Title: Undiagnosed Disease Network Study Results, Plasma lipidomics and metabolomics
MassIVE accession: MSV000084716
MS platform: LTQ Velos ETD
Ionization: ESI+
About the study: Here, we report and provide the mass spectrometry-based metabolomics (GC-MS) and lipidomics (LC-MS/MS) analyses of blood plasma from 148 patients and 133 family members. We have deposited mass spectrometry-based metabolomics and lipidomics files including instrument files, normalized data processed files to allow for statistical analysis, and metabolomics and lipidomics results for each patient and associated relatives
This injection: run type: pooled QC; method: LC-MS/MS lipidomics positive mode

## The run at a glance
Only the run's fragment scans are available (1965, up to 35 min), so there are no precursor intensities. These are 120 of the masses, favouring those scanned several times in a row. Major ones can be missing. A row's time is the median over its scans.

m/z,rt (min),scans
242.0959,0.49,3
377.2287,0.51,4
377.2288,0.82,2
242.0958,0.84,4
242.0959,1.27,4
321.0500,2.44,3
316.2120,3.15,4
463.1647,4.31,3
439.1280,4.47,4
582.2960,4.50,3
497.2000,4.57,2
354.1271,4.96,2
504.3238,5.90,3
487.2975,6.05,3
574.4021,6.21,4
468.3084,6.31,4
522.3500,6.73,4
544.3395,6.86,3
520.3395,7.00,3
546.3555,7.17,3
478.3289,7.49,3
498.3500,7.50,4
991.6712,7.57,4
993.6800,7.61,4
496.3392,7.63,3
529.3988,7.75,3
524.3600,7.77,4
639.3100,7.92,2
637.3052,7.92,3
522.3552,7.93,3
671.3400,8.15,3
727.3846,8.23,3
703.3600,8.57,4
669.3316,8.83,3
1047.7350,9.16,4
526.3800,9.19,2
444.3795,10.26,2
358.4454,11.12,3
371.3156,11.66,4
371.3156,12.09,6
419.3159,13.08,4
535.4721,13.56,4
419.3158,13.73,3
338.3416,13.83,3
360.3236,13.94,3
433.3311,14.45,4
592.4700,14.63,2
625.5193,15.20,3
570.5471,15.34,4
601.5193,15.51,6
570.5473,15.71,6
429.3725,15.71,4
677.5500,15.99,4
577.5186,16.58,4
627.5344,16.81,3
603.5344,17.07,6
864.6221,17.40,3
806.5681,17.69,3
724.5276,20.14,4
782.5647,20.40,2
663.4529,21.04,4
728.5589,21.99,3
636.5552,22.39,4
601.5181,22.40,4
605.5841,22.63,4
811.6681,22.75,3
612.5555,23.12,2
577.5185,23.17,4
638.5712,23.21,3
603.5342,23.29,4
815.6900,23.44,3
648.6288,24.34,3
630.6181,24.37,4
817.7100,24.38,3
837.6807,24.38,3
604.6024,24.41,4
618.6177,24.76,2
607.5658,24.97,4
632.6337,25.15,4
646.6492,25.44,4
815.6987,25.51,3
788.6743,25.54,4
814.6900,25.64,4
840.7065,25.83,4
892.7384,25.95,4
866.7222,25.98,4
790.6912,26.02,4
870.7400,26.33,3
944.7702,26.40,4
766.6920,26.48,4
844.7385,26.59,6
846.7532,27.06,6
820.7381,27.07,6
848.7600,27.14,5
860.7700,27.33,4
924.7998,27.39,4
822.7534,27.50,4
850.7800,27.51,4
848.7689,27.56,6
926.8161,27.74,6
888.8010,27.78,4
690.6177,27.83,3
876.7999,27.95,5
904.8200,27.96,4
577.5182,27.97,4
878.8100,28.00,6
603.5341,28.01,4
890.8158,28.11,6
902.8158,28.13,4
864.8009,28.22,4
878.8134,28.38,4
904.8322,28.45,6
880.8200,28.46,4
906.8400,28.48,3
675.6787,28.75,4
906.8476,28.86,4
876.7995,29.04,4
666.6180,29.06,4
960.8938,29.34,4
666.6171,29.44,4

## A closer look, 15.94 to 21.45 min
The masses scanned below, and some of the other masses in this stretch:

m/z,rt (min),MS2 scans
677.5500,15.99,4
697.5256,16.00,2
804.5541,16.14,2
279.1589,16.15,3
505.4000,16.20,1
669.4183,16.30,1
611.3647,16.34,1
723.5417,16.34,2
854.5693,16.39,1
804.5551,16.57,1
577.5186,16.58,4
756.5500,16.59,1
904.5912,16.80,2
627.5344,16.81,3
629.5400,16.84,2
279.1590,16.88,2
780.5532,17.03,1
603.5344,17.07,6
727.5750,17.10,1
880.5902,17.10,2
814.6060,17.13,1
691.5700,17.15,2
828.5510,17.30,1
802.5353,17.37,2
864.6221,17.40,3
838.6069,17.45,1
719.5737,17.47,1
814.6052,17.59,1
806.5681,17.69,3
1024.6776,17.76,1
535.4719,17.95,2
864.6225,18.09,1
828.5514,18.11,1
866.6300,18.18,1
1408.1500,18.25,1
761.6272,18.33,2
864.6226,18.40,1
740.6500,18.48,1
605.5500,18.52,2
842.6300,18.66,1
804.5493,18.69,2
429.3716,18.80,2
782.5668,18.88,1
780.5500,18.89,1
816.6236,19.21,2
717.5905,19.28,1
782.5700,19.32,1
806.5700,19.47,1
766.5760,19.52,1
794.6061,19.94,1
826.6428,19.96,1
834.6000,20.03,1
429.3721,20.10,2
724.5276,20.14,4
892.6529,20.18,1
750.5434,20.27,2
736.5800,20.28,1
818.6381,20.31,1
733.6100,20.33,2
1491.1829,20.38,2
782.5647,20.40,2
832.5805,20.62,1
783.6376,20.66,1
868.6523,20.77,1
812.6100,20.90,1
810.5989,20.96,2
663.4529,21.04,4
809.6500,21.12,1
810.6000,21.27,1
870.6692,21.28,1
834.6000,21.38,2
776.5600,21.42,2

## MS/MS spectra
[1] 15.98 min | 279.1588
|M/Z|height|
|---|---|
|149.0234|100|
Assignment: Ion C16H23O4+, likely [M+H]+ of C16H22O4; structure open. Likely class: Benzene and substituted derivatives. This scan alone may not settle the call.
Possible structures for C16H22O4 [M+H]+ (probability):
- Dibutyl phthalate, CCCCOC(=O)c1ccccc1C(=O)OCCCC, p=0.27
- Octyl hydrogen phthalate, CCCCCCCCOC(=O)c1ccccc1C(=O)O, p=0.06
- Diisobutyl phthalate, CC(C)COC(=O)c1ccccc1C(=O)OCC(C)C, p=0.06
- none of these, p=0.61
Peaks:
- 149.0234 = C8H5O3+

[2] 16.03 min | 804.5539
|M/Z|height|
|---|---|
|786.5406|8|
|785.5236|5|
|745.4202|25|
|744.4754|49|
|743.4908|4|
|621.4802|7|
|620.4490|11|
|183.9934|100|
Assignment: Tentative composition C46H79NO8P+. This scan alone may not settle the call.

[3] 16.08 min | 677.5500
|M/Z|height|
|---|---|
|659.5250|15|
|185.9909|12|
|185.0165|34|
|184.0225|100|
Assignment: Likely inorganic or metal-containing ion. This scan alone may not settle the call.

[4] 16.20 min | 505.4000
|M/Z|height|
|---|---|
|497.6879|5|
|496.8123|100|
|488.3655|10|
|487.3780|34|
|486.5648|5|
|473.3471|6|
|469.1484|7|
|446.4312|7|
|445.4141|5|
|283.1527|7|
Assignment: Tentative composition C30H53N2O4+. This scan alone may not settle the call. Some main peaks are unassigned, so the spectrum may be mixed.

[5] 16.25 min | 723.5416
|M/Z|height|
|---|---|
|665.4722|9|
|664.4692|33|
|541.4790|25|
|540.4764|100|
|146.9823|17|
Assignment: Tentatively the lipid SM 34:2;O2 (C39H77N2O6P, [M+Na]+).
Peaks:
- 664.4692 = C36H68NNaO6P+ (loss of C3H9N)
- 146.9823 = C2H5NaO4P+

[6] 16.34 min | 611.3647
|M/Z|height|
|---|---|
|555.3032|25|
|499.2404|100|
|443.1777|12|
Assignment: Tentative composition C40H52O3P+. Likely class: Benzene and substituted derivatives.
Possible structures for C40H51O3P [M+H]+ (probability):
- CC(C)(C)c1ccc(OP(Oc2ccc(-c3ccccc3)cc2)Oc2ccc(C(C)(C)C)cc2C(C)(C)C)c(C(C)(C)C)c1 (in silico), p=0.10
- none of these, p=0.90
Peaks:
- 555.3032 = C36H44O3P+ (loss of C4H8)
- 499.2404 = C32H36O3P+
- 443.1777 = C28H28O3P+

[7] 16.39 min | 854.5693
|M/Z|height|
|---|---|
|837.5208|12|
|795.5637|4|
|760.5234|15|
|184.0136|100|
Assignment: Tentative composition C50H81NO8P+. This scan alone may not settle the call.

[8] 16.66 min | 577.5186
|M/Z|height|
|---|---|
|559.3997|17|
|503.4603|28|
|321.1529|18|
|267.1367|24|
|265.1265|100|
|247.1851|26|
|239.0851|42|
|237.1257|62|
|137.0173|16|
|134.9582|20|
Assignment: Ion formula C37H69O4+; adduct and structure open. This scan alone may not settle the call.

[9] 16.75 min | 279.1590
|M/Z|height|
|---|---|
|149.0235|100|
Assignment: Ion C16H23O4+, likely [M+H]+ of C16H22O4; structure open. Likely class: Benzene and substituted derivatives.
Possible structures for C16H22O4 [M+H]+ (probability):
- Diisobutyl phthalate, CC(C)COC(=O)c1ccccc1C(=O)OCC(C)C, p=0.27
- Dibutyl phthalate, CCCCOC(=O)c1ccccc1C(=O)OCCCC, p=0.06
- Octyl hydrogen phthalate, CCCCCCCCOC(=O)c1ccccc1C(=O)O, p=0.05
- none of these, p=0.62
Peaks:
- 149.0235 = C8H5O3+

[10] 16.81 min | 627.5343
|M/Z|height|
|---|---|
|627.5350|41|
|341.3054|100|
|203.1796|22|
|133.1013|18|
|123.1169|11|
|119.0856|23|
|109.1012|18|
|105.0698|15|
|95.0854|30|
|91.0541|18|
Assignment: Tentative composition C41H71O4+.
Peaks:
- 627.5350 = precursor
- 341.3054 = C21H41O3+
- 203.1796 = C15H23+
- 133.1013 = C10H13+
- 123.1169 = C9H15+
- 119.0856 = C9H11+
- 109.1012 = C8H13+
- 105.0698 = C8H9+
- 95.0854 = C7H11+
- 91.0541 = C7H7+

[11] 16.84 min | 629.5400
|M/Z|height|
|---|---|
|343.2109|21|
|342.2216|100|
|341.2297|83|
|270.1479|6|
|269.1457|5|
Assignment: Tentative composition C41H71O4+. The selected precursor is its M+2 isotope peak.

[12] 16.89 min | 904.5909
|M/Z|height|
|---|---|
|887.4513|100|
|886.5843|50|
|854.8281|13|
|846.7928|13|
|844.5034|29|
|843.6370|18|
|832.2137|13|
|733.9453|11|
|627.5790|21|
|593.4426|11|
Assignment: Tentative composition C47H87NO13P+. Some main peaks are unassigned, so the spectrum may be mixed.

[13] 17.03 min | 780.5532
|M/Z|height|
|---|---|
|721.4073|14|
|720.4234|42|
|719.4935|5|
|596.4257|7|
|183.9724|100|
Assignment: Tentative composition C44H79NO8P+. This scan alone may not settle the call. Some main peaks are unassigned, so the spectrum may be mixed.

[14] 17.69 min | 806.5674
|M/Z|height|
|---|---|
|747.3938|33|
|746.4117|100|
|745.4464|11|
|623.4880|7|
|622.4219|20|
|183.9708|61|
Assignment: Tentative composition C46H81NO8P+. This scan alone may not settle the call. Some main peaks are unassigned, so the spectrum may be mixed.

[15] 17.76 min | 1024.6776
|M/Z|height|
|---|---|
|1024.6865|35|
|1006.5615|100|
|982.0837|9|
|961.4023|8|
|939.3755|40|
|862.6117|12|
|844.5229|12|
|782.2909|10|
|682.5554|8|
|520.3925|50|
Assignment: Tentative composition C52H98NO18+. This scan alone may not settle the call. Some main peaks are unassigned, so the spectrum may be mixed.

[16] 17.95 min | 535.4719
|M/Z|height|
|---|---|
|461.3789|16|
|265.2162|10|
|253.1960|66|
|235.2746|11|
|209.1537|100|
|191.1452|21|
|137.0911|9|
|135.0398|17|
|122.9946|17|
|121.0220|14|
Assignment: Tentative composition C34H63O4+.
Peaks:
- 265.2162 = C17H29O2+
- 253.1960 = C19H25+
- 209.1537 = C13H21O2+

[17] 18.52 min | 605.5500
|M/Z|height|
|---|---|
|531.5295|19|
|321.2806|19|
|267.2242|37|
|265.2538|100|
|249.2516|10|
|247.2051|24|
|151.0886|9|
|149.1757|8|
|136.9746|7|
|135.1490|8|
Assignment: Tentative composition C39H73O4+.

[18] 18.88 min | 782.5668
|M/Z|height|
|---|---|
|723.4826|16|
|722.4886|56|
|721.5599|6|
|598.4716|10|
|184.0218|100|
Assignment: Probably PC 34:1, C42H82NO8P, as [M+Na]+.
Peaks:
- 184.0218 = C5H7NNaO5+

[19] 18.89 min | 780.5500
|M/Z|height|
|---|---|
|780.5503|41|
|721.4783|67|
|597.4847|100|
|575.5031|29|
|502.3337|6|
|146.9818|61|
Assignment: Ion C42H80NNaO8P+, likely [M+Na]+ of C42H80NO8P; structure open. Likely class: Glycerophospholipids.
Peaks:
- 780.5503 = precursor
- 721.4783 = C39H71NaO8P+ (loss of C3H9N)
- 146.9818 = C2H5NaO4P+

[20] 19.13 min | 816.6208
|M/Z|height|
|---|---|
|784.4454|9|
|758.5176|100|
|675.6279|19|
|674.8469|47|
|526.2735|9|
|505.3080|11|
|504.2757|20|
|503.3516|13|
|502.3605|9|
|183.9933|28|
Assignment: Tentative composition C44H87N3O8P+. This ion alone may not settle the call. Some main peaks are unassigned, so the spectrum may be mixed.

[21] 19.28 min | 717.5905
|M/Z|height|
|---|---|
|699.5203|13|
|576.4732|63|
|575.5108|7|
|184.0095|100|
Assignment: Tentative composition C40H82N2O6P+. This scan alone may not settle the call. Some main peaks are unassigned, so the spectrum may be mixed.

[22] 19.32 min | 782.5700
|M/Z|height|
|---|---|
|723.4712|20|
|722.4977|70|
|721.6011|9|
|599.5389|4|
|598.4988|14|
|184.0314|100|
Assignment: Ion C44H81NO8P+, likely [M+H]+ of C44H80NO8P; structure open. Likely class: Glycerophospholipids.
Peaks:
- 599.5389 = C40H71O3+
- 598.4988 = C42H64NO+

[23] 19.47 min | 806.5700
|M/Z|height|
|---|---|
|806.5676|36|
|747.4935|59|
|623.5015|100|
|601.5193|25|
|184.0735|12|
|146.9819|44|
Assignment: Probably PC 36:3, C44H82NO8P, as [M+Na]+.
Peaks:
- 806.5676 = precursor
- 747.4935 = C41H73NaO8P+ (loss of C3H9N)
- 146.9819 = C2H5NaO4P+

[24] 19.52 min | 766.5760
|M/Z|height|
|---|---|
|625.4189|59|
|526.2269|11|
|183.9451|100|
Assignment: Tentative composition C44H81NO7P+. This scan alone may not settle the call. Some main peaks are unassigned, so the spectrum may be mixed.

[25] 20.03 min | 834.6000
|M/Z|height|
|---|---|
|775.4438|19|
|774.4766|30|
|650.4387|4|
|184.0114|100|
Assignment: Tentative composition C48H85NO8P+. This scan alone may not settle the call.

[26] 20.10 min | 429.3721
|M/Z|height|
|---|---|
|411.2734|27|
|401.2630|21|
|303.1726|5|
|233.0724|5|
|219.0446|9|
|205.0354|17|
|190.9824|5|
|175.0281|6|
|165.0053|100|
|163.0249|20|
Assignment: Ion formula C29H49O2+; adduct and structure open. This scan alone may not settle the call. Some main peaks are unassigned, so the spectrum may be mixed.

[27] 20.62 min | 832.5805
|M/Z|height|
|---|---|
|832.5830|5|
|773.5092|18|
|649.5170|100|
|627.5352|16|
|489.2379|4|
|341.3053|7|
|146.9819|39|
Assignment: Tentatively the lipid PC 38:4 (C46H84NO8P, [M+Na]+).
Peaks:
- 832.5830 = precursor
- 773.5092 = C43H75NaO8P+ (loss of C3H9N)
- 627.5352 = C41H71O4+
- 489.2379 = C25H39NaO6P+
- 341.3053 = C21H41O3+
- 146.9819 = C2H5NaO4P+

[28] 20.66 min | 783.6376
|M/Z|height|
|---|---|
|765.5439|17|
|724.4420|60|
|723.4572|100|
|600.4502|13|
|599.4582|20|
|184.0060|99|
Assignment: Ion formula C45H88N2O6P+; adduct and structure open. This scan alone may not settle the call. Some main peaks are unassigned, so the spectrum may be mixed.

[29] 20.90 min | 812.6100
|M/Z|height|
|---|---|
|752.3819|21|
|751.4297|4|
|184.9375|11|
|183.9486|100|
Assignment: Tentative composition C44H88NNaO8P+. This scan alone may not settle the call. Some main peaks are unassigned, so the spectrum may be mixed.

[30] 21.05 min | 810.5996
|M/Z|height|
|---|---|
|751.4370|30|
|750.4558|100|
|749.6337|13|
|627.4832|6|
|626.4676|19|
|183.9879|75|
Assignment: Tentative composition C46H85NO8P+. Some main peaks are unassigned, so the spectrum may be mixed.

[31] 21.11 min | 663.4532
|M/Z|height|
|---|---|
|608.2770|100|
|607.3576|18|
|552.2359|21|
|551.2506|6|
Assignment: Ion formula C42H64O4P+; adduct and structure open. This scan alone may not settle the call. Some main peaks are unassigned, so the spectrum may be mixed.

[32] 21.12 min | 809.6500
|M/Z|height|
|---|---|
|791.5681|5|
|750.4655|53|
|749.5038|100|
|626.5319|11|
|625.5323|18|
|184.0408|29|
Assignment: Tentative composition C47H90N2O6P+. This scan alone may not settle the call. Some main peaks are unassigned, so the spectrum may be mixed.

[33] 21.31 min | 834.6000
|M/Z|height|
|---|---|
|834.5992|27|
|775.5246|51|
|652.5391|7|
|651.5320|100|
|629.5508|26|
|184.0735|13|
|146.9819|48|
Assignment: Tentative composition C46H86NNaO8P+. Likely class: Glycerophospholipids.
Peaks:
- 834.5992 = precursor
- 775.5246 = C43H77NaO8P+ (loss of C3H9N)
- 652.5391 = C37H76NNaO4P+
- 629.5508 = C41H73O4+
- 146.9819 = C2H5NaO4P+

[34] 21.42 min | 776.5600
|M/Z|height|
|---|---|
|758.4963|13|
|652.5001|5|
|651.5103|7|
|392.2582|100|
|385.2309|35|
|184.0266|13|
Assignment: Tentative composition C45H79NO7P+. This scan alone may not settle the call.
Peaks:
- 651.5103 = C39H72O5P+
- 392.2582 = C26H34NO2+

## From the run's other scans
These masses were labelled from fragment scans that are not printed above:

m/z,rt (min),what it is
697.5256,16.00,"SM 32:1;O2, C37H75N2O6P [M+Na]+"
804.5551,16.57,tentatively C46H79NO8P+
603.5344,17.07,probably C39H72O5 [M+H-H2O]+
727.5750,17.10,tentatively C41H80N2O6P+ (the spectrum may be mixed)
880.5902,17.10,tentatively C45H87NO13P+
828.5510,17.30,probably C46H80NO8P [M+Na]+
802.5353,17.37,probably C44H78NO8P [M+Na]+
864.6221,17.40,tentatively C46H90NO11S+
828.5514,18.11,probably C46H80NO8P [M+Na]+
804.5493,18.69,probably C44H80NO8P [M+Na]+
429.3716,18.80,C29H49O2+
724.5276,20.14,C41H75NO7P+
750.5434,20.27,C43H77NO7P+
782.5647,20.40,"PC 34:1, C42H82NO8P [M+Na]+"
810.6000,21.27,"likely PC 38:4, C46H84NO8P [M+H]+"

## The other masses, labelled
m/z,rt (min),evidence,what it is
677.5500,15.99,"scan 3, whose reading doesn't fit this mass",unknown
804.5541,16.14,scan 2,tentatively C46H79NO8P+
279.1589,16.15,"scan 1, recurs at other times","probably C16H22O4 [M+H]+ (perhaps background, or a peak's tail)"
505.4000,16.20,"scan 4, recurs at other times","tentatively C30H53N2O4+ (the spectrum may be mixed) (perhaps background, or a peak's tail)"
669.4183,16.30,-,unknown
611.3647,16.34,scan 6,tentatively C40H52O3P+
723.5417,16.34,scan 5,"tentatively SM 34:2;O2, C39H77N2O6P [M+Na]+"
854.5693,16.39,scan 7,tentatively C50H81NO8P+
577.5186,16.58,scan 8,probably C37H69O4+
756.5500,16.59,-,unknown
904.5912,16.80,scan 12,tentatively C47H87NO13P+ (the spectrum may be mixed)
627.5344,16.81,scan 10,tentatively C41H71O4+
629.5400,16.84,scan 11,perhaps an isotope peak of C41H71O4+
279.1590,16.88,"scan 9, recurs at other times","probably C16H22O4 [M+H]+ (perhaps background, or a peak's tail)"
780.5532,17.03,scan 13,tentatively C44H79NO8P+ (the spectrum may be mixed)
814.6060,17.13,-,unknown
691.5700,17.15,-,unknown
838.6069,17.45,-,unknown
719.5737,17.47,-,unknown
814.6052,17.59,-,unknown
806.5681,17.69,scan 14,tentatively C46H81NO8P+ (the spectrum may be mixed)
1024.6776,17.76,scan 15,tentatively C52H98NO18+ (the spectrum may be mixed)
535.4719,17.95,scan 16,tentatively C34H63O4+
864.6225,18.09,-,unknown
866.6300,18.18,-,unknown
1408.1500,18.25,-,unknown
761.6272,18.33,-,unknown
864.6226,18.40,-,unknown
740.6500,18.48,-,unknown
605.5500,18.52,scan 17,tentatively C39H73O4+
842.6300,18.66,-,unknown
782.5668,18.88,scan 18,"likely PC 34:1, C42H82NO8P [M+Na]+"
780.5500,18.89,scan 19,probably C42H80NO8P [M+Na]+
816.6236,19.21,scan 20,tentatively C44H87N3O8P+ (the spectrum may be mixed)
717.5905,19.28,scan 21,tentatively C40H82N2O6P+ (the spectrum may be mixed)
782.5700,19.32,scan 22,probably C44H80NO8P [M+H]+
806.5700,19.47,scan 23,"likely PC 36:3, C44H82NO8P [M+Na]+"
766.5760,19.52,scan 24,tentatively C44H81NO7P+ (the spectrum may be mixed)
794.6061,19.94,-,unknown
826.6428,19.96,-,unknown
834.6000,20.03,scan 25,tentatively C48H85NO8P+
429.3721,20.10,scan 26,probably C29H49O2+ (the spectrum may be mixed)
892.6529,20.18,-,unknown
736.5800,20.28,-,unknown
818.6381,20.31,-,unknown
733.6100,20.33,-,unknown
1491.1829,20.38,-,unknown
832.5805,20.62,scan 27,"tentatively PC 38:4, C46H84NO8P [M+Na]+"
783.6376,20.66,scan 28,probably C45H88N2O6P+ (the spectrum may be mixed)
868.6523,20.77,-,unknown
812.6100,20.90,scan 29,tentatively C44H88NNaO8P+ (the spectrum may be mixed)
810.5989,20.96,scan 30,tentatively C46H85NO8P+ (the spectrum may be mixed)
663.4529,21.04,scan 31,probably C42H64O4P+ (the spectrum may be mixed)
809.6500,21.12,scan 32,tentatively C47H90N2O6P+ (the spectrum may be mixed)
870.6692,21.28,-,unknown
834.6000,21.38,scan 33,tentatively C46H86NNaO8P+
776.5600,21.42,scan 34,tentatively C45H79NO7P+